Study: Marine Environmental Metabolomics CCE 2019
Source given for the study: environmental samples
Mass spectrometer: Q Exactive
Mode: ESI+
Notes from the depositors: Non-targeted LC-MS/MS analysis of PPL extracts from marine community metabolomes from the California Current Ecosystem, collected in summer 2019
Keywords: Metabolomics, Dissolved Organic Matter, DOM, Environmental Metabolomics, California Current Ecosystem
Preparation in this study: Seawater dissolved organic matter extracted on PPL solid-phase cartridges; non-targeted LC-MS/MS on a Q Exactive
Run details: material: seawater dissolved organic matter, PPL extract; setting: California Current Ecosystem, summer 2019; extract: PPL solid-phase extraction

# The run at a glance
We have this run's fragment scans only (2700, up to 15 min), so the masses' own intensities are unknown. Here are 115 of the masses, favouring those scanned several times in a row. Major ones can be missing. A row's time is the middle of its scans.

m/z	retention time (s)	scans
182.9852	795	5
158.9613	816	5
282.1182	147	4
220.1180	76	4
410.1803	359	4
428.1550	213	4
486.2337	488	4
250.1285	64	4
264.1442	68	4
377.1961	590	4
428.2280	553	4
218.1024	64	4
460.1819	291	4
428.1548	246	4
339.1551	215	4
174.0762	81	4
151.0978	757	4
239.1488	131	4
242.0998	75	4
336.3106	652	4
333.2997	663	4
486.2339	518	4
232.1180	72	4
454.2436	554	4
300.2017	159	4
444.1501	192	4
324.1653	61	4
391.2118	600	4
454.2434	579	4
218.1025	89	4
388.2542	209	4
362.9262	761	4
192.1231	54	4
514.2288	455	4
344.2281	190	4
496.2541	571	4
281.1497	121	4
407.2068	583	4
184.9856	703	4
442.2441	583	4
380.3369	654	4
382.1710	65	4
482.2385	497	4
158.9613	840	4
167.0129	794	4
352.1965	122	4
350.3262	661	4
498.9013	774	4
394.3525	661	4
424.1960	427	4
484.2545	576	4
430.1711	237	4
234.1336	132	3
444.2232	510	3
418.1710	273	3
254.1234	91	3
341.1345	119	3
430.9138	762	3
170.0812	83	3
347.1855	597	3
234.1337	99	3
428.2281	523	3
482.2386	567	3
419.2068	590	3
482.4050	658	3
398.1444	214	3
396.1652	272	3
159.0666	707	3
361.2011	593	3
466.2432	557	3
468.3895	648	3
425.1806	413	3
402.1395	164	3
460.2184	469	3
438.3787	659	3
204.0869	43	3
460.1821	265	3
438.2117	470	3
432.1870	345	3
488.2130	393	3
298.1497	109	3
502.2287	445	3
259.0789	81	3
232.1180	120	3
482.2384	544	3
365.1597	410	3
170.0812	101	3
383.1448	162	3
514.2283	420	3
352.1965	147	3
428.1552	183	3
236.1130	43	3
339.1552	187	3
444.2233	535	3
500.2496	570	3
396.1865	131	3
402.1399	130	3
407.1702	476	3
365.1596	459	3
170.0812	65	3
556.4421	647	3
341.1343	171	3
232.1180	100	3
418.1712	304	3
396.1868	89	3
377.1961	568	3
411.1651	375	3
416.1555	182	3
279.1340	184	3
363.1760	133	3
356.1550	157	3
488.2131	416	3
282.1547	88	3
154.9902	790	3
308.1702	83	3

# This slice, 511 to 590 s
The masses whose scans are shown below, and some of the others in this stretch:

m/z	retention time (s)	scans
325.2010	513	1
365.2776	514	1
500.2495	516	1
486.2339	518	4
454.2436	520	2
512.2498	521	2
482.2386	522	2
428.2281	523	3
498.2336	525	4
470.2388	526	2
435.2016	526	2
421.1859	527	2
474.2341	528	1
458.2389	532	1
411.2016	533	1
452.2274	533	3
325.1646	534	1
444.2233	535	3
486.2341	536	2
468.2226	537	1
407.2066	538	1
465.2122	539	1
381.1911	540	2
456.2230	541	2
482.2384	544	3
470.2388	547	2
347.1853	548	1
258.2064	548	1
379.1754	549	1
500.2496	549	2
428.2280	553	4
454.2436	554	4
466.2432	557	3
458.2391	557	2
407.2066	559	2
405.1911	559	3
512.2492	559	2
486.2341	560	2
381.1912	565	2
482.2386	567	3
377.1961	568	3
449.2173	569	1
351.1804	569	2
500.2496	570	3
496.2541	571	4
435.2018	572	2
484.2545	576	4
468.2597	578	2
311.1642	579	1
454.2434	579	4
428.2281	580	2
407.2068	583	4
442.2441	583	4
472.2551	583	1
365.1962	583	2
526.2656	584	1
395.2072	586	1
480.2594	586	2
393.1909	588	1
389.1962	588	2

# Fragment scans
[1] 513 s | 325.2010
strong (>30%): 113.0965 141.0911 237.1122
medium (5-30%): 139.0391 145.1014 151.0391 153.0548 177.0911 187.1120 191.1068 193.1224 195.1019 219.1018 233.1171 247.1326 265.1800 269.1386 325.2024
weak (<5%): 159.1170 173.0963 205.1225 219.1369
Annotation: The ion is C18H29O5+.
Assigned peaks: m/z 113.0965 C7H13O+ | m/z 139.0391 C7H7O3+ | m/z 141.0911 C8H13O2+ | m/z 145.1014 C11H13+ | m/z 151.0391 C8H7O3+ | m/z 153.0548 C8H9O3+ | m/z 159.1170 C12H15+ | m/z 173.0963 C12H13O+ | m/z 177.0911 C11H13O2+ | m/z 191.1068 C12H15O2+ | m/z 193.1224 C12H17O2+ | m/z 195.1019 C11H15O3+ | m/z 205.1225 C13H17O2+ | m/z 237.1122 C13H17O4+ | m/z 247.1326 C15H19O3+ | m/z 265.1800 C16H25O3+ | m/z 269.1386 C14H21O5+ | m/z 325.2024 C18H29O5+ precursor

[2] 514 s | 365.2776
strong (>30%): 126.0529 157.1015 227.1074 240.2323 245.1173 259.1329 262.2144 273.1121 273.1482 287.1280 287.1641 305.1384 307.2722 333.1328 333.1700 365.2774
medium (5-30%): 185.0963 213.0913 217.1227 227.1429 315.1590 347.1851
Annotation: [M+Na]+ of C19H38N2O3; a weak lead is Lauramidopropyl betaine, CCCCCCCCCCCC(=O)NCCC[N+](C)(C)CC(=O)[O-] or something close to it. Some main peaks are unassigned, so the spectrum may be mixed.

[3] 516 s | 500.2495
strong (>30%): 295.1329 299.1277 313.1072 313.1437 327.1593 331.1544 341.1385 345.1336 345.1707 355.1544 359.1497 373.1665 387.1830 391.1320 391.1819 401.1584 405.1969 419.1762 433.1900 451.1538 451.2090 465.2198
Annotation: Tentative composition C24H38NO10+. This ion alone may not settle the call. Some main peaks are unassigned, so the spectrum may be mixed.

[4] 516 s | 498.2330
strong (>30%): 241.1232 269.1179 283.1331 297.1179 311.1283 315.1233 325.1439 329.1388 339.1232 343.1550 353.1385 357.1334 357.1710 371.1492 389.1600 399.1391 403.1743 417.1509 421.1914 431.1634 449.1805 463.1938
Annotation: Likely formula C24H32O10 ([M+NH4]+, ion C24H36NO10+).
Assigned peaks: m/z 241.1232 C16H17O2+ | m/z 269.1179 C17H17O3+ | m/z 297.1179 C11H21O9+ | m/z 353.1385 C21H21O5+ | m/z 357.1710 C21H25O5+ | m/z 371.1492 C21H23O6+ | m/z 389.1600 C21H25O7+ | m/z 449.1805 C23H29O9+

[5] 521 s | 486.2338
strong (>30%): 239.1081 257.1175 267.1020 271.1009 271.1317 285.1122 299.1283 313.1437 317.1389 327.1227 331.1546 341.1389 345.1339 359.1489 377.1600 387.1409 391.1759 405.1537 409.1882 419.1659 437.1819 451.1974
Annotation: Likely formula C23H32O10 ([M+NH4]+, ion C23H36NO10+).

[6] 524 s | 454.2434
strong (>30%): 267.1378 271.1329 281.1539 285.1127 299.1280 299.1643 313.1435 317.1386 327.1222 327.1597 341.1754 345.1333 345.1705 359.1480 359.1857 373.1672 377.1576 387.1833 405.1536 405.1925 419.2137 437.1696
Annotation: Likely formula C23H32O8 ([M+NH4]+, ion C23H36NO8+). Some main peaks are unassigned, so the spectrum may be mixed.

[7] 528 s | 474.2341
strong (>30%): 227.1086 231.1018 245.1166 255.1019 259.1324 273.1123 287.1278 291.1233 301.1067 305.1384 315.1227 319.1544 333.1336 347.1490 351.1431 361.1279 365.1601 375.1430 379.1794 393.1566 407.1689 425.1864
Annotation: Tentative composition C22H36NO10+. This ion alone may not settle the call.

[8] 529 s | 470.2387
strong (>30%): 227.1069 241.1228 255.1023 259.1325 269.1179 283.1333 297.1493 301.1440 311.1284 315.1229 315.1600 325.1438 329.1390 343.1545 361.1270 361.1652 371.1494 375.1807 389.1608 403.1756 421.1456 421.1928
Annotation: The ion is C23H36NO9+.

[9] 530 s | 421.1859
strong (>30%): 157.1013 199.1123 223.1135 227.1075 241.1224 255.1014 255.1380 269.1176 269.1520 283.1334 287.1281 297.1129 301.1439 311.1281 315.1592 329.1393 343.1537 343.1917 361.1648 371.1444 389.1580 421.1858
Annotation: Likely formula C22H28O8 ([M+H]+, ion C22H29O8+).
Assigned peaks: m/z 157.1013 C12H13+ | m/z 199.1123 C14H15O+ | m/z 227.1075 C15H15O2+ | m/z 241.1224 C16H17O2+ | m/z 255.1014 C16H15O3+ | m/z 255.1380 C17H19O2+ | m/z 269.1176 C17H17O3+ | m/z 283.1334 C18H19O3+ | m/z 287.1281 C17H19O4+ | m/z 301.1439 C18H21O4+ | m/z 311.1281 C19H19O4+ | m/z 315.1592 C19H23O4+ | m/z 329.1393 C19H21O5+ | m/z 343.1537 C20H23O5+ | m/z 343.1917 C21H27O4+ | m/z 361.1648 C20H25O6+ | m/z 421.1858 C22H29O8+ precursor

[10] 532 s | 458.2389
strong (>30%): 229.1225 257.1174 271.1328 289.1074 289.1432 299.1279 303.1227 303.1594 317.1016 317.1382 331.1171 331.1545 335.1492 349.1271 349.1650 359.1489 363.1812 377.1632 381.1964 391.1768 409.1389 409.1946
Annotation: Probably not a sample metabolite as such: calcium adduct ion, CaC17H39N4O6Na+.

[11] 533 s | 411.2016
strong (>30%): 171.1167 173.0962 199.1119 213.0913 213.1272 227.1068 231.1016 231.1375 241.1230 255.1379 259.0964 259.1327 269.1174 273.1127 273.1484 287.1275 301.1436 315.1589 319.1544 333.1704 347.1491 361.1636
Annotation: Likely formula C21H30O8 ([M+H]+, ion C21H31O8+).
Assigned peaks: m/z 171.1167 C13H15+ | m/z 173.0962 C12H13O+ | m/z 199.1119 C14H15O+ | m/z 213.0913 C14H13O2+ | m/z 213.1272 C15H17O+ | m/z 231.1016 C14H15O3+ | m/z 231.1375 C15H19O2+ | m/z 259.1327 C16H19O3+ | m/z 273.1484 C17H21O3+ | m/z 301.1436 C18H21O4+ | m/z 315.1589 C19H23O4+ | m/z 319.1544 C18H23O5+ | m/z 333.1704 C19H25O5+ | m/z 347.1491 C19H23O6+

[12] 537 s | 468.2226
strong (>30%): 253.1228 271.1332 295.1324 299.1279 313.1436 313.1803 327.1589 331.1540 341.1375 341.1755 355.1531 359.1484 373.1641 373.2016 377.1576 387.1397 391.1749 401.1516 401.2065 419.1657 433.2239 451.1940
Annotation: The ion is C23H34NO9+.

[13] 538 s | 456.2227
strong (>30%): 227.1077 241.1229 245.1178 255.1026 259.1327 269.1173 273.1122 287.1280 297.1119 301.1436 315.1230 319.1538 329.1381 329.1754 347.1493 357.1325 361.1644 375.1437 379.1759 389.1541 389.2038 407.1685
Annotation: The ion is C22H34NO9+.
Assigned peaks: m/z 227.1077 C15H15O2+ | m/z 241.1229 C16H17O2+ | m/z 245.1178 C15H17O3+ | m/z 259.1327 C16H19O3+ | m/z 319.1538 C18H23O5+ | m/z 329.1381 C19H21O5+ | m/z 329.1754 C20H25O4+ | m/z 347.1493 C19H23O6+ | m/z 361.1644 C20H25O6+ | m/z 375.1437 C20H23O7+ | m/z 379.1759 C20H27O7+

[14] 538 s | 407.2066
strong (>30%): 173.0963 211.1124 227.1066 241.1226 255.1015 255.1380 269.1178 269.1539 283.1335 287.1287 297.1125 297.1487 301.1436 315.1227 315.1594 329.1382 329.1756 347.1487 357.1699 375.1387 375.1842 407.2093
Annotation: Likely formula C22H30O7 ([M+H]+, ion C22H31O7+).
Assigned peaks: m/z 173.0963 C12H13O+ | m/z 211.1124 C15H15O+ | m/z 227.1066 C15H15O2+ | m/z 241.1226 C16H17O2+ | m/z 255.1380 C17H19O2+ | m/z 269.1539 C18H21O2+ | m/z 287.1287 C17H19O4+ | m/z 297.1487 C19H21O3+ | m/z 301.1436 C18H21O4+ | m/z 315.1594 C19H23O4+ | m/z 329.1382 C19H21O5+ | m/z 329.1756 C20H25O4+ | m/z 347.1487 C19H23O6+ | m/z 357.1699 C21H25O5+ | m/z 407.2093 C22H31O7+ precursor

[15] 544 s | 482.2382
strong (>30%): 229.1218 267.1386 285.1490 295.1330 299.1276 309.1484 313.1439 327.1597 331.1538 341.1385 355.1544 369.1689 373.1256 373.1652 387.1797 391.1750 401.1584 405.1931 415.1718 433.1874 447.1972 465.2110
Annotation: Likely formula C24H32O9 ([M+NH4]+, ion C24H36NO9+).

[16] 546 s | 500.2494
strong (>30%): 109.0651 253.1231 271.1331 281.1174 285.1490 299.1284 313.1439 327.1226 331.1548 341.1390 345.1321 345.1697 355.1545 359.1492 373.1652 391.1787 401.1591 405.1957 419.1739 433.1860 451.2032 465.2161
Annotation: Tentative composition C24H38NO10+.

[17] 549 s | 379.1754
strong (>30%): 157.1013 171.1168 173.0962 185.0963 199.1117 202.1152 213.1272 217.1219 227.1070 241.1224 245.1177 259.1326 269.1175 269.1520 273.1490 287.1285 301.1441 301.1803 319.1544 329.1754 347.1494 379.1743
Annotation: Likely formula C20H26O7 ([M+H]+, ion C20H27O7+).
Assigned peaks: m/z 157.1013 C12H13+ | m/z 171.1168 C13H15+ | m/z 173.0962 C12H13O+ | m/z 185.0963 C13H13O+ | m/z 199.1117 C14H15O+ | m/z 213.1272 C15H17O+ | m/z 217.1219 C14H17O2+ | m/z 227.1070 C15H15O2+ | m/z 241.1224 C16H17O2+ | m/z 245.1177 C15H17O3+ | m/z 259.1326 C16H19O3+ | m/z 269.1175 C17H17O3+ | m/z 273.1490 C17H21O3+ | m/z 287.1285 C17H19O4+ | m/z 301.1441 C18H21O4+ | m/z 301.1803 C19H25O3+ | m/z 319.1544 C18H23O5+ | m/z 347.1494 C19H23O6+ | m/z 379.1743 C20H27O7+ precursor

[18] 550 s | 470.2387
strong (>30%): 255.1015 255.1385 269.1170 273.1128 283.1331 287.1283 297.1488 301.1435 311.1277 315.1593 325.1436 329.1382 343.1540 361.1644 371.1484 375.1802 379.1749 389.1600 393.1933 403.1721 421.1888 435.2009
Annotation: Likely formula C23H32O9 ([M+NH4]+, ion C23H36NO9+).

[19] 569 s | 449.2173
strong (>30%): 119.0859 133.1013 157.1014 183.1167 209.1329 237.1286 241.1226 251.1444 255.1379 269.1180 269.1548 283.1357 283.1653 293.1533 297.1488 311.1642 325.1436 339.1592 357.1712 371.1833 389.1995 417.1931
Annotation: The ion is C24H33O8+.
Assigned peaks: m/z 119.0859 C9H11+ | m/z 133.1013 C10H13+ | m/z 157.1014 C12H13+ | m/z 183.1167 C14H15+ | m/z 209.1329 C16H17+ | m/z 237.1286 C17H17O+ | m/z 241.1226 C16H17O2+ | m/z 251.1444 C18H19O+ | m/z 255.1379 C17H19O2+ | m/z 269.1180 C17H17O3+ | m/z 269.1548 C18H21O2+ | m/z 297.1488 C19H21O3+ | m/z 311.1642 C20H23O3+ | m/z 339.1592 C21H23O4+ | m/z 357.1712 C21H25O5+ | m/z 417.1931 C23H29O7+

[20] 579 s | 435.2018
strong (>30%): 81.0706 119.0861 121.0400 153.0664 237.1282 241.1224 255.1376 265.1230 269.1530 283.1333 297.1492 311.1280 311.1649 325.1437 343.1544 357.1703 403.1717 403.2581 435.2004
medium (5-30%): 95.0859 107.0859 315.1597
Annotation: Likely formula C23H30O8 ([M+H]+, ion C23H31O8+). This scan alone may not settle the call.
Assigned peaks: m/z 81.0706 C6H9+ | m/z 95.0859 C7H11+ | m/z 107.0859 C8H11+ | m/z 119.0861 C9H11+ | m/z 237.1282 C17H17O+ | m/z 241.1224 C16H17O2+ | m/z 255.1376 C17H19O2+ | m/z 283.1333 C18H19O3+ | m/z 297.1492 C19H21O3+ | m/z 311.1649 C20H23O3+ | m/z 315.1597 C19H23O4+ | m/z 325.1437 C20H21O4+ | m/z 343.1544 C20H23O5+ | m/z 357.1703 C21H25O5+ | m/z 435.2004 C23H31O8+ precursor

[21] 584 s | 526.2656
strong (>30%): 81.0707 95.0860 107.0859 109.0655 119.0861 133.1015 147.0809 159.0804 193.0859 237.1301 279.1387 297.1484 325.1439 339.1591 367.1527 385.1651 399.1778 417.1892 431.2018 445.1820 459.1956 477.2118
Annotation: Likely formula C26H36O10 ([M+NH4]+, ion C26H40NO10+).
Assigned peaks: m/z 81.0707 C6H9+ | m/z 95.0860 C7H11+ | m/z 107.0859 C8H11+ | m/z 109.0655 C7H9O+ | m/z 119.0861 C9H11+ | m/z 133.1015 C10H13+ | m/z 147.0809 C10H11O+ | m/z 159.0804 C11H11O+ | m/z 193.0859 C11H13O3+ | m/z 279.1387 C19H19O2+ | m/z 477.2118 C25H33O9+

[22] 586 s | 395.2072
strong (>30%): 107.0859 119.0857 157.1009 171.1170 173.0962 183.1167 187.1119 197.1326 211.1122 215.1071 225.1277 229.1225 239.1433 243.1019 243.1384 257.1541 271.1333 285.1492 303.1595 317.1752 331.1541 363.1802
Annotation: Likely formula C21H30O7 ([M+H]+, ion C21H31O7+).
Assigned peaks: m/z 107.0859 C8H11+ | m/z 119.0857 C9H11+ | m/z 157.1009 C12H13+ | m/z 171.1170 C13H15+ | m/z 173.0962 C12H13O+ | m/z 183.1167 C14H15+ | m/z 187.1119 C13H15O+ | m/z 197.1326 C15H17+ | m/z 211.1122 C15H15O+ | m/z 215.1071 C14H15O2+ | m/z 229.1225 C15H17O2+ | m/z 243.1384 C16H19O2+ | m/z 257.1541 C17H21O2+ | m/z 285.1492 C18H21O3+ | m/z 303.1595 C18H23O4+ | m/z 317.1752 C19H25O4+ | m/z 331.1541 C19H23O5+ | m/z 363.1802 C20H27O6+

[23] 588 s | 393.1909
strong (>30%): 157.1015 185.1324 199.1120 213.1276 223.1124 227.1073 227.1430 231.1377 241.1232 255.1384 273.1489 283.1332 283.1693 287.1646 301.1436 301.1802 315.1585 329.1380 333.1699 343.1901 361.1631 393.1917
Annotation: Likely formula C21H28O7 ([M+H]+, ion C21H29O7+).
Assigned peaks: m/z 157.1015 C12H13+ | m/z 185.1324 C14H17+ | m/z 199.1120 C14H15O+ | m/z 213.1276 C15H17O+ | m/z 227.1073 C15H15O2+ | m/z 227.1430 C16H19O+ | m/z 231.1377 C15H19O2+ | m/z 241.1232 C16H17O2+ | m/z 255.1384 C17H19O2+ | m/z 273.1489 C17H21O3+ | m/z 283.1332 C18H19O3+ | m/z 283.1693 C19H23O2+ | m/z 287.1646 C18H23O3+ | m/z 301.1436 C18H21O4+ | m/z 301.1802 C19H25O3+ | m/z 333.1699 C19H25O5+ | m/z 393.1917 C21H29O7+ precursor

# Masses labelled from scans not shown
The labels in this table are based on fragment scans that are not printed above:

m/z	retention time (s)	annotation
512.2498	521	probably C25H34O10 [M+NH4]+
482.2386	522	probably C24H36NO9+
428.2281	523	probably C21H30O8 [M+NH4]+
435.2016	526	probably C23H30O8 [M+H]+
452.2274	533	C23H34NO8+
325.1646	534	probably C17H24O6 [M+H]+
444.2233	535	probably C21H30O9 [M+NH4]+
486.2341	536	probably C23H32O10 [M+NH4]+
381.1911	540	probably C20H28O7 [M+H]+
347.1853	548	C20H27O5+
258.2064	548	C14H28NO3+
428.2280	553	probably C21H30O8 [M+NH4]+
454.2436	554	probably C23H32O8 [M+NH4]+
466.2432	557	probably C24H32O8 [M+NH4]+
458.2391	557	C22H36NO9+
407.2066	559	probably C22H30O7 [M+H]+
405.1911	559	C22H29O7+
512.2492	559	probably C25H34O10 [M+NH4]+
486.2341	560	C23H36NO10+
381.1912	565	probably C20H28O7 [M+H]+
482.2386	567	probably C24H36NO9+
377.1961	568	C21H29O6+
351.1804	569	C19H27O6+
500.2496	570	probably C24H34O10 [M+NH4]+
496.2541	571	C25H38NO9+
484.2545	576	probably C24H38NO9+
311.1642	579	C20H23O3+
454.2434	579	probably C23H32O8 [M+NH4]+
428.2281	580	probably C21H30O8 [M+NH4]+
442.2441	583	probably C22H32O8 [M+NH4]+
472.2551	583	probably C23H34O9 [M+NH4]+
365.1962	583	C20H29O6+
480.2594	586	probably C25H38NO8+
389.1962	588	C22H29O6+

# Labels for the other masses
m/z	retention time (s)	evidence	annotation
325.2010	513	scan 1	C18H29O5+
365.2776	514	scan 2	tentatively Lauramidopropyl betaine or an isomer, C19H38N2O3 [M+Na]+ (the spectrum may be mixed), usually a lab contaminant
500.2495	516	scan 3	tentatively C24H38NO10+ (the spectrum may be mixed)
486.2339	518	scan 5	probably C23H32O10 [M+NH4]+
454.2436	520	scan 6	probably C23H32O8 [M+NH4]+ (the spectrum may be mixed)
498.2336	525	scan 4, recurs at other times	probably C24H32O10 [M+NH4]+ (perhaps background, or a peak's tail)
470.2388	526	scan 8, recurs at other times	probably C23H36NO9+ (perhaps background, or a peak's tail)
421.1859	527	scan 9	probably C22H28O8 [M+H]+
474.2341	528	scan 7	tentatively C22H36NO10+
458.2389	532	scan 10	probably a calcium adduct ion
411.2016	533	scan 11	probably C21H30O8 [M+H]+
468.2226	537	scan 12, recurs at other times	probably C23H34NO9+ (perhaps background, or a peak's tail)
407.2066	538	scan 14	probably C22H30O7 [M+H]+
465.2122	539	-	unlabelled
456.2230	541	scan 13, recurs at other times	C22H34NO9+ (perhaps background, or a peak's tail)
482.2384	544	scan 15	probably C24H32O9 [M+NH4]+
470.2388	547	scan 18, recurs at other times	probably C23H32O9 [M+NH4]+ (perhaps background, or a peak's tail)
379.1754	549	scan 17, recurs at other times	probably C20H26O7 [M+H]+ (perhaps background, or a peak's tail)
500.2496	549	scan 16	tentatively C24H38NO10+
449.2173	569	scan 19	C24H33O8+
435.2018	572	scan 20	probably C23H30O8 [M+H]+
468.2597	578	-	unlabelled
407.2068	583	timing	probably [M+H-H2O]+ of the molecule that gives 442.2441 (C22H32O8)
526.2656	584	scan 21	probably C26H36O10 [M+NH4]+
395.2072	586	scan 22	probably C21H30O7 [M+H]+
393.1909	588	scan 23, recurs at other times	probably C21H28O7 [M+H]+ (perhaps background, or a peak's tail)

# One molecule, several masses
- At 583 s, 2 masses probably come from one molecule, C22H32O8: 442.2441 [M+NH4]+ and 407.2068 [M+H-H2O]+.